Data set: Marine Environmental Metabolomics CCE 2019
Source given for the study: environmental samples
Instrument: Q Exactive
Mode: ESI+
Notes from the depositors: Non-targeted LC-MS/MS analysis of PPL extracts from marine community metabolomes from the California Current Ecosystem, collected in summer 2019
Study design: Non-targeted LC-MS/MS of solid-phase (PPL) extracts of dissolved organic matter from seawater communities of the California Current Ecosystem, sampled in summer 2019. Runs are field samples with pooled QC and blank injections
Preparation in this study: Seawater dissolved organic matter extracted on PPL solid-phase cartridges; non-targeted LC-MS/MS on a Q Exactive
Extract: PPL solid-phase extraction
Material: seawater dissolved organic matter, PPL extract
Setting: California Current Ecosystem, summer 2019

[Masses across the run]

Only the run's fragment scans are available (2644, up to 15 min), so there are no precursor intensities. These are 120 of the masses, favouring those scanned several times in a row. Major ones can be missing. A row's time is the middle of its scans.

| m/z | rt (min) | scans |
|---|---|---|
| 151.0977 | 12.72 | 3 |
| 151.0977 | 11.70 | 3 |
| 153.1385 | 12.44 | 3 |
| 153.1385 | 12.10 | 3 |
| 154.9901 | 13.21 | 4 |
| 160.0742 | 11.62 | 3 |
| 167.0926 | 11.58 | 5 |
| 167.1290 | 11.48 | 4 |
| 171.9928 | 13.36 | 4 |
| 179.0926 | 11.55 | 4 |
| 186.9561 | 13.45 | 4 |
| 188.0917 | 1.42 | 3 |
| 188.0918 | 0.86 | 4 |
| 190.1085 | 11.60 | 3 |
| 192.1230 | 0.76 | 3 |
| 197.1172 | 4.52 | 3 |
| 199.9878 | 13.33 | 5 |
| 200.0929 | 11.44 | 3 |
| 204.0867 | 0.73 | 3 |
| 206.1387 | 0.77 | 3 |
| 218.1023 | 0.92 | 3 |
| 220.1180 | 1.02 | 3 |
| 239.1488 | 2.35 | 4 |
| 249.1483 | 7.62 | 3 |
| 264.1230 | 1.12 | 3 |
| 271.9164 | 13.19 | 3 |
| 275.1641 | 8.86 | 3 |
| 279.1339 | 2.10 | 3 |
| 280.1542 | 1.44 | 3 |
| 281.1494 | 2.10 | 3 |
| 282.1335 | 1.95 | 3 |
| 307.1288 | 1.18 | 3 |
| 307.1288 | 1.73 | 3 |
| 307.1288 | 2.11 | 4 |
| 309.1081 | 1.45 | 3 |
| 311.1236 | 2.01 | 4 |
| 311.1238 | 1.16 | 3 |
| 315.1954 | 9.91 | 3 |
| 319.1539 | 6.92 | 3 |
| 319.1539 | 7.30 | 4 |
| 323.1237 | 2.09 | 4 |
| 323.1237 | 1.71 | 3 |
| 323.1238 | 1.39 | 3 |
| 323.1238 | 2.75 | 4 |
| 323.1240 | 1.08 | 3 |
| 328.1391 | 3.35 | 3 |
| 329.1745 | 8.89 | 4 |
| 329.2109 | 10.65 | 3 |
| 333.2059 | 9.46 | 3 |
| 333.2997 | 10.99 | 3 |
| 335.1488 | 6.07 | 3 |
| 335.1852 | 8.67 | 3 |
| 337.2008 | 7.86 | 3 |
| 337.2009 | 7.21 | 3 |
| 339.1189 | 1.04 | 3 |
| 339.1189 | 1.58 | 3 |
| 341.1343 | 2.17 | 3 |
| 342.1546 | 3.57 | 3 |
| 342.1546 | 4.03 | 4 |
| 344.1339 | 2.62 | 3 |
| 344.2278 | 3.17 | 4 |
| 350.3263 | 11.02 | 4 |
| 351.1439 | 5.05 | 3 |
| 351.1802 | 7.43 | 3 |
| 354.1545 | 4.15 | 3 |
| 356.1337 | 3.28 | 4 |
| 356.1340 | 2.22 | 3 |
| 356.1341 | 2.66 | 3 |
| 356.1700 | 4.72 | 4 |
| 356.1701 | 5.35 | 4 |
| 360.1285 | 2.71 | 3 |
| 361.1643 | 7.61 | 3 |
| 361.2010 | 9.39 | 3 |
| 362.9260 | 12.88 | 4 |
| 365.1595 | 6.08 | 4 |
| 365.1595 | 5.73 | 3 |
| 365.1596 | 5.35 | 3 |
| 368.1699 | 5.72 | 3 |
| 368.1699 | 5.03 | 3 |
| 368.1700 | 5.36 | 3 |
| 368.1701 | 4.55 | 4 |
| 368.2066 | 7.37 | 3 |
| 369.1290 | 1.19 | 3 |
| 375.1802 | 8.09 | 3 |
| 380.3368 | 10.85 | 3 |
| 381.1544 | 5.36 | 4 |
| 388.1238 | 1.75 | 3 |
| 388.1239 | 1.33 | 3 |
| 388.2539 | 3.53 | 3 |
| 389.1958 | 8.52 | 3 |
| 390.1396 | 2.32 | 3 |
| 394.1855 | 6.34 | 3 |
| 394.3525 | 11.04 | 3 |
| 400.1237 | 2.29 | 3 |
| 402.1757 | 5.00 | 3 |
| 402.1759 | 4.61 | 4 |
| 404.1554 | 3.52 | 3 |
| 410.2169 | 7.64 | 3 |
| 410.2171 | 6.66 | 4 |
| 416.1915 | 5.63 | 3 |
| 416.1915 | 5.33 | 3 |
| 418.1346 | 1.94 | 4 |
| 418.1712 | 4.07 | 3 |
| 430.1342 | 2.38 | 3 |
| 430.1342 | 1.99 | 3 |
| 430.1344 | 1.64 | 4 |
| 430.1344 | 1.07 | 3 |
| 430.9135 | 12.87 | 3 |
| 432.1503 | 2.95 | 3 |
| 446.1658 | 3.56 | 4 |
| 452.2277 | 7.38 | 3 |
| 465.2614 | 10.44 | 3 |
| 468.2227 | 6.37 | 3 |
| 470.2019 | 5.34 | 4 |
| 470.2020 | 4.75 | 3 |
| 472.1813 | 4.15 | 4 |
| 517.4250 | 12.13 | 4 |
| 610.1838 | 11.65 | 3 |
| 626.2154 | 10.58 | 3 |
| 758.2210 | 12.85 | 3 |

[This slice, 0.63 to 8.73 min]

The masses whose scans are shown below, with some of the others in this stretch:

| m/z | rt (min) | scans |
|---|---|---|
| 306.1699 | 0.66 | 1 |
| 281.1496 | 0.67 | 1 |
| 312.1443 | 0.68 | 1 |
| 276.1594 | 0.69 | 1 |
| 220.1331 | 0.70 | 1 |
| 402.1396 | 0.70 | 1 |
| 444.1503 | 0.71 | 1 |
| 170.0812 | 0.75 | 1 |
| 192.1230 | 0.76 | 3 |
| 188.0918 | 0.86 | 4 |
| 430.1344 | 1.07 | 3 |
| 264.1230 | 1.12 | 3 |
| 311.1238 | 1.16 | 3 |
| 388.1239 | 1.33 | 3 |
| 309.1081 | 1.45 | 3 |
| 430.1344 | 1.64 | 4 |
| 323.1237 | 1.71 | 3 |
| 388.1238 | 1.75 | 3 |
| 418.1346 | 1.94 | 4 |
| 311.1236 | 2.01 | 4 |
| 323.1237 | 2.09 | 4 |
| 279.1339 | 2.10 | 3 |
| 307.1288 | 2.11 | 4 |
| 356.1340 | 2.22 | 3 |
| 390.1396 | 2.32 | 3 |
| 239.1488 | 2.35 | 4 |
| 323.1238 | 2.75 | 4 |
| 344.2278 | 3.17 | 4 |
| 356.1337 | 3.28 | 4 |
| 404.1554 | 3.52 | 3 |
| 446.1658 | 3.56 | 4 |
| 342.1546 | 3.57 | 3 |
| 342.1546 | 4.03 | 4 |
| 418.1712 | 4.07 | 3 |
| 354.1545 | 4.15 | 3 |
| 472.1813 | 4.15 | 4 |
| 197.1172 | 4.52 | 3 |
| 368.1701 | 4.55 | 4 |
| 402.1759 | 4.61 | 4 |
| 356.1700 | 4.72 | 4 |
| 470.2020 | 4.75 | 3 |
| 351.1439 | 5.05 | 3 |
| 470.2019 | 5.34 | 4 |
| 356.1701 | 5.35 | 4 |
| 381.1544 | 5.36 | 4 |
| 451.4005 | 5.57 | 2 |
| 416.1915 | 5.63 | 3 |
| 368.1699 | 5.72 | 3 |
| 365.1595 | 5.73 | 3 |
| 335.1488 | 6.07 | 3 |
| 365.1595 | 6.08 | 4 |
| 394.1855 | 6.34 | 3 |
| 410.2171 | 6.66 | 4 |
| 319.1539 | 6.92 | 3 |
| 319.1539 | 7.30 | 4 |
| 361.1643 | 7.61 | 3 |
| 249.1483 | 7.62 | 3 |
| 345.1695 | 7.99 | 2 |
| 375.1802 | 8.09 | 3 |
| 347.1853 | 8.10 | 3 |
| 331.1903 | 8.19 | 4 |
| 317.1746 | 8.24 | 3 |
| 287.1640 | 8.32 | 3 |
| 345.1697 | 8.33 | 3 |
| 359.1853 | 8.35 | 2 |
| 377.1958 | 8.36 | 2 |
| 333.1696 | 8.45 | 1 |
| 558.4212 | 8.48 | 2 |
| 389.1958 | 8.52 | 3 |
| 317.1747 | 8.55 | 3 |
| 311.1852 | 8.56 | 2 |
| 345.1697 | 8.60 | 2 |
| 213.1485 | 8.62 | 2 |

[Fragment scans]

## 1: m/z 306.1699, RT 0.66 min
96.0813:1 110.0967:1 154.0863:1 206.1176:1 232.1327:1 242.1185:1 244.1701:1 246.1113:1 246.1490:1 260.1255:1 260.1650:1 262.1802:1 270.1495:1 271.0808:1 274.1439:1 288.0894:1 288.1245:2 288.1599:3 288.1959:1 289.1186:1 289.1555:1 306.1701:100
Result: The ion is C17H24NO4+.

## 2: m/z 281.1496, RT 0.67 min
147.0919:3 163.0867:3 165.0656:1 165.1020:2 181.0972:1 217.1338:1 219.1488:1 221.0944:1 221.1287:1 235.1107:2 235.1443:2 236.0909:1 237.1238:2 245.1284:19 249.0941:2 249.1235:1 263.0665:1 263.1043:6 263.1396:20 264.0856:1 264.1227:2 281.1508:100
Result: The ion is C14H21N2O4+.

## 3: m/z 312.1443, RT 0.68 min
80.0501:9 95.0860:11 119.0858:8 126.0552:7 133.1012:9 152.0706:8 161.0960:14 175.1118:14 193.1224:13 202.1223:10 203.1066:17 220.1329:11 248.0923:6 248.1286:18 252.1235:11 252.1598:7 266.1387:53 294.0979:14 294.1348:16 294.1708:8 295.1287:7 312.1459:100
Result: C15H22NO6+; most likely C15H21NO6 as [M+H]+. No structure assigned.
Structure candidates for C15H21NO6 [M+H]+, most likely first: Domoic acid, CC(=CC=CC(C)C(=O)O)C1CNC(C(=O)O)C1CC(=O)O 0.11; something else 0.89

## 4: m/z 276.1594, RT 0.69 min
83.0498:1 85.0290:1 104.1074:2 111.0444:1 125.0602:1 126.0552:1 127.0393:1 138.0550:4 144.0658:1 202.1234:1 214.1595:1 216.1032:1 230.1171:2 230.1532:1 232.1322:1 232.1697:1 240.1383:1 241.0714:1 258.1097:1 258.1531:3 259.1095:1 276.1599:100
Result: The ion is C16H22NO3+.

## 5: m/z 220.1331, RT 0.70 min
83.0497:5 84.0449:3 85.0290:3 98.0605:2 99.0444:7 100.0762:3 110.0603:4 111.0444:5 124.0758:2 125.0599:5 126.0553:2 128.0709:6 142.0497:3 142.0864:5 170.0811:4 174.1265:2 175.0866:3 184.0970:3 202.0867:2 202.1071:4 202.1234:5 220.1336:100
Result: The ion is C13H18NO2+.

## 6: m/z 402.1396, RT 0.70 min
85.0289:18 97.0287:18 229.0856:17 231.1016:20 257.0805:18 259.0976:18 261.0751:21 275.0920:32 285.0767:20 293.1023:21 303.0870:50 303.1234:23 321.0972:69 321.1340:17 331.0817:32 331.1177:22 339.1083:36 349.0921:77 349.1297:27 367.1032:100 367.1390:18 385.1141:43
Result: C17H24NO10+; most likely C17H20O10 as [M+NH4]+. No structure assigned.

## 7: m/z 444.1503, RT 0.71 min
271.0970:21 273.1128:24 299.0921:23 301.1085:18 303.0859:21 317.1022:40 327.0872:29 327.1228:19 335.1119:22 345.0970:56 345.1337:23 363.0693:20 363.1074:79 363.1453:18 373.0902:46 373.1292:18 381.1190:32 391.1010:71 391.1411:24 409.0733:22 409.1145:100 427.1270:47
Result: C19H26NO11+; most likely C19H22O11 as [M+NH4]+. No structure assigned.

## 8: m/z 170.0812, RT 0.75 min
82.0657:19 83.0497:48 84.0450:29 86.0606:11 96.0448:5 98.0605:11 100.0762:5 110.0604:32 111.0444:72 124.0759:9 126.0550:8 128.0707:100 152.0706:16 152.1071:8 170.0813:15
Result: The ion is C8H12NO3+.

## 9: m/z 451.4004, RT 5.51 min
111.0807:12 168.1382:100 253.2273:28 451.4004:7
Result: C26H51N4O2+; most likely C26H50N4O2 as [M+H]+. No structure assigned. Likely class: Fatty Acyls.

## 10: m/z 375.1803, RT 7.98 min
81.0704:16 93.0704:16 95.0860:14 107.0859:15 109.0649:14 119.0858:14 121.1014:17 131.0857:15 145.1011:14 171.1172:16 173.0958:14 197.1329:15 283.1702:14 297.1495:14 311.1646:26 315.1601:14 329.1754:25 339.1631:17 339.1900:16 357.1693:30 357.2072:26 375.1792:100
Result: The ion is C21H27O6+.

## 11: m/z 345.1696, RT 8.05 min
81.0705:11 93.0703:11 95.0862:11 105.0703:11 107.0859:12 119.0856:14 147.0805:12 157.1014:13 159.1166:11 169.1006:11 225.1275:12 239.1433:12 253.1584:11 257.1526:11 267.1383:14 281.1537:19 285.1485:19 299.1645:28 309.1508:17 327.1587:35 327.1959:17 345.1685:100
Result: Neutral losses: CH2O2 to 299.1645, C2H4O2 to 285.1485, CH2O2 + H2O to 281.1537. By mass alone: 157.1014 C12H13+, 119.0856 C9H11+, 107.0859 C8H11+, 95.0862 C7H11+, 81.0705 C6H9+.

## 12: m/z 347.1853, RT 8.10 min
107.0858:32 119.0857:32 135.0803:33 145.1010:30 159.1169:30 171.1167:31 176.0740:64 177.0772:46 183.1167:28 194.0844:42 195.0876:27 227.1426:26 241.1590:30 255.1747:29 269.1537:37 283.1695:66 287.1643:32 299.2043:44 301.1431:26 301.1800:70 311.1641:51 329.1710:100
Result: Neutral losses: CH2O2 to 301.1800, C2H4O2 to 287.1643, CH2O2 + H2O to 283.1695. By mass alone: 171.1167 C13H15+, 159.1169 C12H15+, 119.0857 C9H11+, 107.0858 C8H11+.

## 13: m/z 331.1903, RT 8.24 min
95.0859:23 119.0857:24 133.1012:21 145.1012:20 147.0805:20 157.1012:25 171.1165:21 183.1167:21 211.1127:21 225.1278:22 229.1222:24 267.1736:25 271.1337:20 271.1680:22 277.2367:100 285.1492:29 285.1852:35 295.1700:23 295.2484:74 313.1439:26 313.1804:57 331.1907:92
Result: The ion is C20H27O4+.

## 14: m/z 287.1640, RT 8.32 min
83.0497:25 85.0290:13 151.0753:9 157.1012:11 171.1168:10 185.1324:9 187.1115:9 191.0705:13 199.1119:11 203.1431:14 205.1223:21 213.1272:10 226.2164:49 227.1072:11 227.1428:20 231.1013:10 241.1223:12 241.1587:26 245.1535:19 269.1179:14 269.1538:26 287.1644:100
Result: The ion is C18H23O3+.

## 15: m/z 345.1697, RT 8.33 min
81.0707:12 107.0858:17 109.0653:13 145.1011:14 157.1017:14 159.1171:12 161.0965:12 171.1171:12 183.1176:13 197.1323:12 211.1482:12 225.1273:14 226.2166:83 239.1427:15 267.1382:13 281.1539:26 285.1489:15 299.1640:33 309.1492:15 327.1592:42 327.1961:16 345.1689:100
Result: The ion is C20H25O5+.

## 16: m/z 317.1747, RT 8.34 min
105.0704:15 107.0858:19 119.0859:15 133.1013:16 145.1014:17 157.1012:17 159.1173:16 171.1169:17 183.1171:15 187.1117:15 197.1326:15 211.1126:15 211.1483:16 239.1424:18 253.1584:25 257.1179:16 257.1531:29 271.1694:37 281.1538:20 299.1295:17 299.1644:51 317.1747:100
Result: C19H25O4+; most likely C19H24O4 as [M+H]+. No structure assigned.

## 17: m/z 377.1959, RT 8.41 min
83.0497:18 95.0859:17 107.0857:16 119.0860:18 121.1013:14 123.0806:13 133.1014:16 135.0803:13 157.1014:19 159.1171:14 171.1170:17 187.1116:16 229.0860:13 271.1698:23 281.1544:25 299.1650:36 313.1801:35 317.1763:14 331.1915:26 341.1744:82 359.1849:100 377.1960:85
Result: C21H29O6+; most likely C21H28O6 as [M+H]+. No structure assigned. Likely class: Prenol lipids.

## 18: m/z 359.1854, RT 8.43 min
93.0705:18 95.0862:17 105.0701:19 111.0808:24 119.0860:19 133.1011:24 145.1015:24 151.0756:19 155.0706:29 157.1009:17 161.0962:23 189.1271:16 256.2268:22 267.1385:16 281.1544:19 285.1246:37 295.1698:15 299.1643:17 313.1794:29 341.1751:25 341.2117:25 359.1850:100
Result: Appears at about the same time as scan 17, and together they fit one molecule, C21H28O6, as [M+H]+ there and [M+H-H2O]+ here. The ion is then C21H27O5+.

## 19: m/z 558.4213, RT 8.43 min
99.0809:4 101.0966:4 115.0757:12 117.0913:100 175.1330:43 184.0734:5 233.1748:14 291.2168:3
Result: [M+NH4]+ of C27H56O10; best candidate, uncertain: PPG (9), CC(O)COC(C)COC(C)COC(C)COC(C)COC(C)COC(C)COC(C)COC(C)CO. Likely class: Organooxygen compounds.
Structure candidates for C27H56O10 [M+NH4]+, most likely first: PPG (9), CC(O)COC(C)COC(C)COC(C)COC(C)COC(C)COC(C)COC(C)COC(C)CO 0.67; something else 0.33

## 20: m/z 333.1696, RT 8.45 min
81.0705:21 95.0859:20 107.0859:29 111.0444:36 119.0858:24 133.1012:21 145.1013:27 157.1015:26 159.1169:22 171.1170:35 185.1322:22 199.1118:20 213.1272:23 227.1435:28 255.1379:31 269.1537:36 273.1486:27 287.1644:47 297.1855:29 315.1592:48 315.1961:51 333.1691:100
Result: The ion is C19H25O5+.

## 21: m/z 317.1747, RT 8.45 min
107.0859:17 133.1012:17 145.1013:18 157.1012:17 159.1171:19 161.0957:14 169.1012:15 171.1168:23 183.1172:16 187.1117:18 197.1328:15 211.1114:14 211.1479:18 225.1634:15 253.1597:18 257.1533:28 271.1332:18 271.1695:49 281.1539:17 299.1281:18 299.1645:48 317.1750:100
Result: C19H25O4+; most likely C19H24O4 as [M+H]+. No structure assigned.

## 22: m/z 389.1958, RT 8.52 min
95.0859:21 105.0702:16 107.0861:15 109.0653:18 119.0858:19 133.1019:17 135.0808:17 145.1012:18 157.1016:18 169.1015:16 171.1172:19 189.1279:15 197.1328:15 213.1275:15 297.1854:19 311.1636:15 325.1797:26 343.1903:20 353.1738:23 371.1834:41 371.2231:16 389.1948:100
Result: Best ion formula, uncertain: C22H29O6+.

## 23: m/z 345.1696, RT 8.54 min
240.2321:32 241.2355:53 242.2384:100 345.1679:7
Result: The ion is C20H25O5+. A better scan would help confirm this. Much of the strong signal is not assigned to this ion.

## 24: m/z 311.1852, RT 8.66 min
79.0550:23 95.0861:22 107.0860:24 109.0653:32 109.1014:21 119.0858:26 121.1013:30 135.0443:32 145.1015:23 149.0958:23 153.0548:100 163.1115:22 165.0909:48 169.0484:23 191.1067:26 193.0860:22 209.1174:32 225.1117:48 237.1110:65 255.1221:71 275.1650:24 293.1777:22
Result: C17H27O5+; most likely C17H26O5 as [M+H]+. No structure assigned.

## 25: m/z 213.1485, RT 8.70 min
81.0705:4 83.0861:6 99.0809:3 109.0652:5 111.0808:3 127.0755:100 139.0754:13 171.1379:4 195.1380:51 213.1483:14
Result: The ion is C12H21O3+.

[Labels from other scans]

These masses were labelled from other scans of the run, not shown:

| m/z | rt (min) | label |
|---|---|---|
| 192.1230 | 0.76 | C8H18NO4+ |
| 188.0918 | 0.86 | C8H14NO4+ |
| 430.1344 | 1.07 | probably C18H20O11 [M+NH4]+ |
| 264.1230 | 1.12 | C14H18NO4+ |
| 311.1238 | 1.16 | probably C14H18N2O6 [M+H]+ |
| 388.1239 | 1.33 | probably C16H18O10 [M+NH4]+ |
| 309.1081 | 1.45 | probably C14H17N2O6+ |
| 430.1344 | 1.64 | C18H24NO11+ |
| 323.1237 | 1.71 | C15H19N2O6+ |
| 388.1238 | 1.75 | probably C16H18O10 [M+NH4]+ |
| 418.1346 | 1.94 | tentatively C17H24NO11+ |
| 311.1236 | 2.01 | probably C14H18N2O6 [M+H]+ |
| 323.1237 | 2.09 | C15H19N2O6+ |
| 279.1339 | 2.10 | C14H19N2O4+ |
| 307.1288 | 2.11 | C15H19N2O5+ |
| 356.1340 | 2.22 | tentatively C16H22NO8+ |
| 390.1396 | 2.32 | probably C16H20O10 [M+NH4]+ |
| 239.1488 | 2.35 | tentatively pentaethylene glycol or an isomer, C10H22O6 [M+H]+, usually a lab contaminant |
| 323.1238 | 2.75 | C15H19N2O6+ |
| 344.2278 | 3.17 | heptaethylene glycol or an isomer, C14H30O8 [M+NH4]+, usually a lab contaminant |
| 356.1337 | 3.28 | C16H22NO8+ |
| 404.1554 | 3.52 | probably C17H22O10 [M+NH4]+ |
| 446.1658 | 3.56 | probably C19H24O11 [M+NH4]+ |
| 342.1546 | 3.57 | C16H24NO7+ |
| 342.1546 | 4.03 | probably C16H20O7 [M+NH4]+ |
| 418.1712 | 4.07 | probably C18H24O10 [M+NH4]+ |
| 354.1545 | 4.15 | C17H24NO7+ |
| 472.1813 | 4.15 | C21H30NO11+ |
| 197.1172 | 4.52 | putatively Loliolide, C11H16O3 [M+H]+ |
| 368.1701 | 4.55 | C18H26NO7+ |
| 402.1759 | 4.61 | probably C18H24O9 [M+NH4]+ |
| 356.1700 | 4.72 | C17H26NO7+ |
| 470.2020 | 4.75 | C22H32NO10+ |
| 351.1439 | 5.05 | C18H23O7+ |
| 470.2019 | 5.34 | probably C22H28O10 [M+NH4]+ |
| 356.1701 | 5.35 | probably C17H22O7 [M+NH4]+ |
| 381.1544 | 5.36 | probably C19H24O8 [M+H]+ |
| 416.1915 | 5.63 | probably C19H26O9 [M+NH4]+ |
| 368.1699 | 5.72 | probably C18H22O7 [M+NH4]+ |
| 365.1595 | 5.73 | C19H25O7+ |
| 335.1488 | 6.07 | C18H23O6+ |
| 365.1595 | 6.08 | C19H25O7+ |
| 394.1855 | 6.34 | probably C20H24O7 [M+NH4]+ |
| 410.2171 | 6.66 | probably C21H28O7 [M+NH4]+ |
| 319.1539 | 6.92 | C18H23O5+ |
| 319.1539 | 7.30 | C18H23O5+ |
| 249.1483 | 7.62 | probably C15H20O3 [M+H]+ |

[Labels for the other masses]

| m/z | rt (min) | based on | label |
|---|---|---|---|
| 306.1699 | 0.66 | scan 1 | C17H24NO4+ |
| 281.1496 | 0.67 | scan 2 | C14H21N2O4+ |
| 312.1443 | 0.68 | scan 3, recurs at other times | probably C15H21NO6 [M+H]+ (perhaps background, or a peak's tail) |
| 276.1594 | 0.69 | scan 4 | C16H22NO3+ |
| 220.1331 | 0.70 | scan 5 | C13H18NO2+ |
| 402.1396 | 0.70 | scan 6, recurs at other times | probably C17H20O10 [M+NH4]+ (perhaps background, or a peak's tail) |
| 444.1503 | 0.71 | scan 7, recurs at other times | probably C19H22O11 [M+NH4]+ (perhaps background, or a peak's tail) |
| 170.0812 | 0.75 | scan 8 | C8H12NO3+ |
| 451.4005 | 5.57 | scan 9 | probably C26H50N4O2 [M+H]+ |
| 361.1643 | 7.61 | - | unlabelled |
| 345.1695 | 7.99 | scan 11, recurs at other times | unlabelled (perhaps background, or a peak's tail) |
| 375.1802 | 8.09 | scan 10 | C21H27O6+ |
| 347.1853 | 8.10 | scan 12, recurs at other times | unlabelled (perhaps background, or a peak's tail) |
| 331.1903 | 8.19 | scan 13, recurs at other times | C20H27O4+ (perhaps background, or a peak's tail) |
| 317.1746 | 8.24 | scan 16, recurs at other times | probably C19H24O4 [M+H]+ (perhaps background, or a peak's tail) |
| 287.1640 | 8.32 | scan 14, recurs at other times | C18H23O3+ (perhaps background, or a peak's tail) |
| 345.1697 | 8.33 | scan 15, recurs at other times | C20H25O5+ (perhaps background, or a peak's tail) |
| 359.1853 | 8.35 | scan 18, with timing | probably [M+H-H2O]+ of the molecule that gives 377.1958 (C21H28O6) |
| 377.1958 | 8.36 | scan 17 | probably C21H28O6 [M+H]+ |
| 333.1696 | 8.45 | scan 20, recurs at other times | C19H25O5+ (perhaps background, or a peak's tail) |
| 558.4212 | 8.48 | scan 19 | tentatively PPG (9), C27H56O10 [M+NH4]+, usually a lab contaminant |
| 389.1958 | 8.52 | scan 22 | tentatively C22H29O6+ |
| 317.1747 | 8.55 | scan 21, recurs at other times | probably C19H24O4 [M+H]+ (perhaps background, or a peak's tail) |
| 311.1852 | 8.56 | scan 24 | probably C17H26O5 [M+H]+ |
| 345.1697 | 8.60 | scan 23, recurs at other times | probably C20H25O5+ (the spectrum may be mixed) (perhaps background, or a peak's tail) |
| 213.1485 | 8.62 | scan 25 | C12H21O3+ |

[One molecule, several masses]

- At 8.36 min, 2 masses probably come from one molecule, C21H28O6: 377.1958 [M+H]+ and 359.1853 [M+H-H2O]+.